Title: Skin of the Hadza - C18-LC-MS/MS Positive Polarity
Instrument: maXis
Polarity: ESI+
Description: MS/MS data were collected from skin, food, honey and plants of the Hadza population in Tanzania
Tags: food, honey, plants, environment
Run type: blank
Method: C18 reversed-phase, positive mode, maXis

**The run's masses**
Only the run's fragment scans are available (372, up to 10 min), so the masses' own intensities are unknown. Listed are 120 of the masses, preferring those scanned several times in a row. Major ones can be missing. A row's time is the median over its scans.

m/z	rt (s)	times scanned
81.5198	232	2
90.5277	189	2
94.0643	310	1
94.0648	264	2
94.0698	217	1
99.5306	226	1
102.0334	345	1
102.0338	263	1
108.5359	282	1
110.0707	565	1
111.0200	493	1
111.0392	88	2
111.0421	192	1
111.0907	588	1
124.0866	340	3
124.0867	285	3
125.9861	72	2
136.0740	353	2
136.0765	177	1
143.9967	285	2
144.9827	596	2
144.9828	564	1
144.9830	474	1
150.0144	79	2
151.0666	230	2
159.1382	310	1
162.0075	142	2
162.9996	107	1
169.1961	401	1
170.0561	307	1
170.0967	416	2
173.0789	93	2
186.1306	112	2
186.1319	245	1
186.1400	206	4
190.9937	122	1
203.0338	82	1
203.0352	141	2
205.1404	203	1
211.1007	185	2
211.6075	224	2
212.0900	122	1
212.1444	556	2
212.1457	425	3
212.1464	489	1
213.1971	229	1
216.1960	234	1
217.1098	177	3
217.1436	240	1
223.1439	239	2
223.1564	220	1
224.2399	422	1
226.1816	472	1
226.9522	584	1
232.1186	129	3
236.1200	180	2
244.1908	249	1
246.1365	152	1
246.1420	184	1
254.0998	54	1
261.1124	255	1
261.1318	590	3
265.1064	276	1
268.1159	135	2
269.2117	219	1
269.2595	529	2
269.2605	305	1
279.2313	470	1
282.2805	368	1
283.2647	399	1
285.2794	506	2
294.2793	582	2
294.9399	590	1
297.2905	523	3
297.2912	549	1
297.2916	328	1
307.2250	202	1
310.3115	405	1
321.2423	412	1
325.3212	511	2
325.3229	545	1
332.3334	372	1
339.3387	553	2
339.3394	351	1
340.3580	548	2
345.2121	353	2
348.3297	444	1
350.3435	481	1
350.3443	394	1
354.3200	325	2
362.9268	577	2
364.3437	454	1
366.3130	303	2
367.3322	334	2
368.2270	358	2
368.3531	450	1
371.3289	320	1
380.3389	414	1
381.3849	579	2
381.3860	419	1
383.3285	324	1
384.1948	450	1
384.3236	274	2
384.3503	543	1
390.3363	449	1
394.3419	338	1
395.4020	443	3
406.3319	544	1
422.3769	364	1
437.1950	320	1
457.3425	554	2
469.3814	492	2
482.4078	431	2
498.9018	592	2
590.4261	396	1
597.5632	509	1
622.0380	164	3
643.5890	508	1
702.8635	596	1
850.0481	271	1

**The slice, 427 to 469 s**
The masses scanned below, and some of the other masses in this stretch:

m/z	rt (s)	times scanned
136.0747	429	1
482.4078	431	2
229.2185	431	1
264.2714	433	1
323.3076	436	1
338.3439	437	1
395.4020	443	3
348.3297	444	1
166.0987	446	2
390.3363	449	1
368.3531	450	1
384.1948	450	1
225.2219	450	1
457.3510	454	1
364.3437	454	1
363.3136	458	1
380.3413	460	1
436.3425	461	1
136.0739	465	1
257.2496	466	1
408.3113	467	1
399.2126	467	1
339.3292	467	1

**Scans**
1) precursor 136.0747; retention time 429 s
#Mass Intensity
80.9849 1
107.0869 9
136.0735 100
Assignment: Tentative composition C6H11NNaO+. This scan alone may not settle the call.

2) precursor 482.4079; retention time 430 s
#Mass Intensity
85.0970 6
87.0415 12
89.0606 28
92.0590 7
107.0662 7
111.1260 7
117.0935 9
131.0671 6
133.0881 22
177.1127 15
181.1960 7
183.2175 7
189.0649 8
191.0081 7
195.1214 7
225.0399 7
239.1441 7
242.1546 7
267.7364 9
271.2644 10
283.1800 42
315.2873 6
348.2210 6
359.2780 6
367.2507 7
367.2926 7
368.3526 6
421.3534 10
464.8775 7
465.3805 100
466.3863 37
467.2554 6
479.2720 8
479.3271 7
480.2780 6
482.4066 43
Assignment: The ion is C25H56NO7+. (p = 0.91). Likely class: Organooxygen compounds. This scan alone may not settle the call.
Peak formulas, by exact mass: 482.4066 = C25H56NO7+ precursor; 465.3805 = C25H53O7+ loss of NH3; 421.3534 = C23H49O6+ loss of C2H7NO; 368.3526 = C23H46NO2+; 181.1960 = C13H25+

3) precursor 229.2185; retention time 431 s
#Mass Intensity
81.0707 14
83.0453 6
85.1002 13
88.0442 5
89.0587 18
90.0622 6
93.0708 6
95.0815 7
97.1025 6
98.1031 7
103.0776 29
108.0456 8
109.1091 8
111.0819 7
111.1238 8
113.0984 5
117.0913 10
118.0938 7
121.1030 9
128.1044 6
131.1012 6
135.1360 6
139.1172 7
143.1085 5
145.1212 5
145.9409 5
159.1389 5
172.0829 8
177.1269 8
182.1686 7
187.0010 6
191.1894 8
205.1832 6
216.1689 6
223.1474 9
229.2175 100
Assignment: Tentative composition C14H29O2+. This scan alone may not settle the call.

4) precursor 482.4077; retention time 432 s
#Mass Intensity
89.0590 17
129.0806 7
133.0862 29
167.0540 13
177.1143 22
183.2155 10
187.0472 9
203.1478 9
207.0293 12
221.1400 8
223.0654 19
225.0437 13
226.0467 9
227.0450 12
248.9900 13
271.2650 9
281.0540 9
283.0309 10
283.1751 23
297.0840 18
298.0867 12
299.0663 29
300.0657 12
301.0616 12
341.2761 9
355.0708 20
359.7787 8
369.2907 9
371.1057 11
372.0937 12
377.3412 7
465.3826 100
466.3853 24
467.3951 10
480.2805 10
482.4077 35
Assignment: The ion is C25H56NO7+. This scan alone may not settle the call.

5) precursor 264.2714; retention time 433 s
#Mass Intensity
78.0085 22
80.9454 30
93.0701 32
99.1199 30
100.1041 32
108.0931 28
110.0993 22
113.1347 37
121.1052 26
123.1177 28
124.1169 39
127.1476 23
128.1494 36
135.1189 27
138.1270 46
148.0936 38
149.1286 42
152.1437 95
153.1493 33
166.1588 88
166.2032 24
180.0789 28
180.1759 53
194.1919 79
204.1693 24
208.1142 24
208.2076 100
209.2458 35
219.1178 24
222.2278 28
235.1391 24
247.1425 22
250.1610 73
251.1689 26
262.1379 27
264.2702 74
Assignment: Losses from the precursor: C4H8 to 208.2076. Fragments with one fitting formula: 123.1177 C9H15+. Candidate ion formulas, none certain: C18H34N+, score 0.44. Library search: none.

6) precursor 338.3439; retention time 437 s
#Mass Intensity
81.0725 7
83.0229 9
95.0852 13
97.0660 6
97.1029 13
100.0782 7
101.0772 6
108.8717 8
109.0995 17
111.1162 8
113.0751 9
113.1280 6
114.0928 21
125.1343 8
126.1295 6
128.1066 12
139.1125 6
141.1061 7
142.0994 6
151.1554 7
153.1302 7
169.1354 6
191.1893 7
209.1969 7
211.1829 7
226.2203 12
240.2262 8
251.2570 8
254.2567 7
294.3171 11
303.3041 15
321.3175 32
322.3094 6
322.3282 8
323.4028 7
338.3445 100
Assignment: Ion C22H44NO+, likely [M+H]+ of C22H43NO; structure open.

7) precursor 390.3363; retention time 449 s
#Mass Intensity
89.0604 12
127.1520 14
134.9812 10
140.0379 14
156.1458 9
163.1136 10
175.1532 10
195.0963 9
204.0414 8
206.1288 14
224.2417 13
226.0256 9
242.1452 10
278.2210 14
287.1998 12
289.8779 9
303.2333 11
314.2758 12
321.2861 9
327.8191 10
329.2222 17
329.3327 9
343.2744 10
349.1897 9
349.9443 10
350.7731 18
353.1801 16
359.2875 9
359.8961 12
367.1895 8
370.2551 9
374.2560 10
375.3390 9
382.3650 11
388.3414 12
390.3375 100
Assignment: Tentative composition C23H45NNaO2+. Another ion of the same compound would help confirm this.

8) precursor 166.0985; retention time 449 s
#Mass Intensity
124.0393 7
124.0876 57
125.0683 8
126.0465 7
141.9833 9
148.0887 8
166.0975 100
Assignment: Ion C8H12N3O+, likely [M+H]+ of C8H11N3O; structure open. This scan alone may not settle the call. (p = 0.77).
Peak formulas, by exact mass: 166.0975 = C8H12N3O+ precursor; 148.0887 = C8H10N3+ loss of H2O; 124.0876 = C6H10N3+ loss of C2H2O

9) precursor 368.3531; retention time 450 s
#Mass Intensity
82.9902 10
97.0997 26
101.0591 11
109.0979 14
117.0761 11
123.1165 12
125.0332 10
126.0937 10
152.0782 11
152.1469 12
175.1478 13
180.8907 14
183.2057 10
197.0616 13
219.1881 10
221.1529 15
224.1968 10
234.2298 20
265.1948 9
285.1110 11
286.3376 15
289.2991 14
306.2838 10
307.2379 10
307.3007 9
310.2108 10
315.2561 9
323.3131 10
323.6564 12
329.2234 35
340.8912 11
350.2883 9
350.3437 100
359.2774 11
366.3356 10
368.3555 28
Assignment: Tentative composition C23H46NO2+.

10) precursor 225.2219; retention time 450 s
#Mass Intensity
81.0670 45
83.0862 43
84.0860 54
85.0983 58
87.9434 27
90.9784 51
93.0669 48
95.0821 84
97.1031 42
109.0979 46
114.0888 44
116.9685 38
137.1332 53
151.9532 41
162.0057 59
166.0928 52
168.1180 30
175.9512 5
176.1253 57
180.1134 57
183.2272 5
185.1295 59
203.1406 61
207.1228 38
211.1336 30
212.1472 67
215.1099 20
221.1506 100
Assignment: Tentative composition C15H29O+. Much of the strong signal is not assigned to this ion.

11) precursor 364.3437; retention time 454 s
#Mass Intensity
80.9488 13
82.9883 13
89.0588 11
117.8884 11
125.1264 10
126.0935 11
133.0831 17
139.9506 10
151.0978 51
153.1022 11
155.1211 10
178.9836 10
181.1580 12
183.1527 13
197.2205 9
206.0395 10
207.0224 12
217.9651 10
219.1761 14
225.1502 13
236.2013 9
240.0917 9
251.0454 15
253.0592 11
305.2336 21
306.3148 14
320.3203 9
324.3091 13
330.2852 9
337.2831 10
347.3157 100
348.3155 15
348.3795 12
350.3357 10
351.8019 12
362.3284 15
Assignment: Tentative composition C20H46NO4+. The call may need more than this one scan.

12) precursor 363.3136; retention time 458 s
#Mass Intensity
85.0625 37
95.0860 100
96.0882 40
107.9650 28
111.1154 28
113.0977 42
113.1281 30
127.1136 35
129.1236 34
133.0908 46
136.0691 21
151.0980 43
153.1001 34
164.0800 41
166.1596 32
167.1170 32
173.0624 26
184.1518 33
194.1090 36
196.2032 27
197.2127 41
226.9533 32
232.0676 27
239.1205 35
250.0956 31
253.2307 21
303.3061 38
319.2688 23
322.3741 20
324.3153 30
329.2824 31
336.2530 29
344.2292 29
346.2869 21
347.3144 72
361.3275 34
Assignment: Losses from the precursor: NH3 to 346.2869. Fragments with one fitting formula: 166.1596 C11H20N+, 113.0977 C7H13O+, 95.0860 C7H11+. Formula: undetermined. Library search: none.

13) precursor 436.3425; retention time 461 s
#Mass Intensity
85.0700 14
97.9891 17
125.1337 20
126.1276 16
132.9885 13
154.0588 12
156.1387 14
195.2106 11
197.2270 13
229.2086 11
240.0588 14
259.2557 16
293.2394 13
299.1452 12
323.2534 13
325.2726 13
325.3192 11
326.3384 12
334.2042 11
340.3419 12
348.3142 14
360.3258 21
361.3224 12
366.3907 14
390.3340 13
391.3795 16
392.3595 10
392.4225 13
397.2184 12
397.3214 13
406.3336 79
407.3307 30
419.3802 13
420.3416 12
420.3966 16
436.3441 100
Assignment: Tentative composition C26H46NO4+.

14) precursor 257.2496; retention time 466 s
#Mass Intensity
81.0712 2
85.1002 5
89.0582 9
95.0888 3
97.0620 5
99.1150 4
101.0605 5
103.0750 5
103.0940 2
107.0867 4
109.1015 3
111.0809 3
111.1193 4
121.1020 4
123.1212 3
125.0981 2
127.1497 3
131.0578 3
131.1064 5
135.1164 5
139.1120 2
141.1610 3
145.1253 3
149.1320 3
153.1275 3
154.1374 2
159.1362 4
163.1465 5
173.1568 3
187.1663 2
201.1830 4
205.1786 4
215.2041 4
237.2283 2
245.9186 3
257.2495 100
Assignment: Tentative composition C16H33O2+.

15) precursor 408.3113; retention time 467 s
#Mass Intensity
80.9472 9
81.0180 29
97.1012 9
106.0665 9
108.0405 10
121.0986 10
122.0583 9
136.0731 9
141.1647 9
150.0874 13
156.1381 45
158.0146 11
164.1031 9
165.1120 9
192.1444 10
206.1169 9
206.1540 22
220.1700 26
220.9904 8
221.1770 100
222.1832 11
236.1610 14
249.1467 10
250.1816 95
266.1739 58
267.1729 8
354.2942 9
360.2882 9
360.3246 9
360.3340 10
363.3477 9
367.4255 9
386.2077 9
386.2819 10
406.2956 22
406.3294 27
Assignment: Tentative composition C24H42NO4+. (p = 0.87).
Peak formulas, by exact mass: 360.2882 = C23H38NO2+ loss of CH4O2; 266.1739 = C15H24NO3+; 250.1816 = C15H24NO2+; 221.1770 = C11H25O4+; 220.1700 = C14H22NO+; 206.1540 = C13H20NO+; 206.1169 = C12H16NO2+; 165.1120 = C7H17O4+; 156.1381 = C9H18NO+; 141.1647 = C10H21+; 106.0665 = C7H8N+; 97.1012 = C7H13+

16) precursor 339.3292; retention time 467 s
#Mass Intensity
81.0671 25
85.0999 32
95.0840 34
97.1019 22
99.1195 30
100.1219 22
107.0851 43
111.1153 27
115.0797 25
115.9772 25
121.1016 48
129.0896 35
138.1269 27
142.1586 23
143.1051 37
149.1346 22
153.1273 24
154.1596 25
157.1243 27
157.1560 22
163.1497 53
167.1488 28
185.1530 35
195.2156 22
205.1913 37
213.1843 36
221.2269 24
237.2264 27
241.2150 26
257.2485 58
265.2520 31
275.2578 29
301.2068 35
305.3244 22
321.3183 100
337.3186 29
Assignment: Losses from the precursor: H2O to 321.3183. Fragments with one fitting formula: 121.1016 C9H13+, 97.1019 C7H13+. Formula: undetermined. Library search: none.

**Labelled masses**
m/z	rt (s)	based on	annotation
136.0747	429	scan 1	tentatively C6H11NNaO+
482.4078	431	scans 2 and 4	probably C25H56NO7+
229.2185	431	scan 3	tentatively C14H29O2+
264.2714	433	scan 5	unlabelled
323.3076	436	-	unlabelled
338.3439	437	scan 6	probably C22H43NO [M+H]+
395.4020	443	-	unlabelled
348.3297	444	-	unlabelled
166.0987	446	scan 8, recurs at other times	probably C8H11N3O [M+H]+ (perhaps background, or a peak's tail)
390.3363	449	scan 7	tentatively C23H45NNaO2+
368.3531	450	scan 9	tentatively C23H46NO2+
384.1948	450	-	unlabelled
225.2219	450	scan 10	tentatively C15H29O+ (the spectrum may be mixed)
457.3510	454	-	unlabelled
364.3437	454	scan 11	tentatively C20H46NO4+
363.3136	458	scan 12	unlabelled
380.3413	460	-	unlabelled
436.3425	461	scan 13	tentatively C26H46NO4+
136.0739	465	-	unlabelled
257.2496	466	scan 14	tentatively C16H33O2+
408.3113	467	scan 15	tentatively C24H42NO4+
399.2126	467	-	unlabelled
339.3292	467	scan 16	unlabelled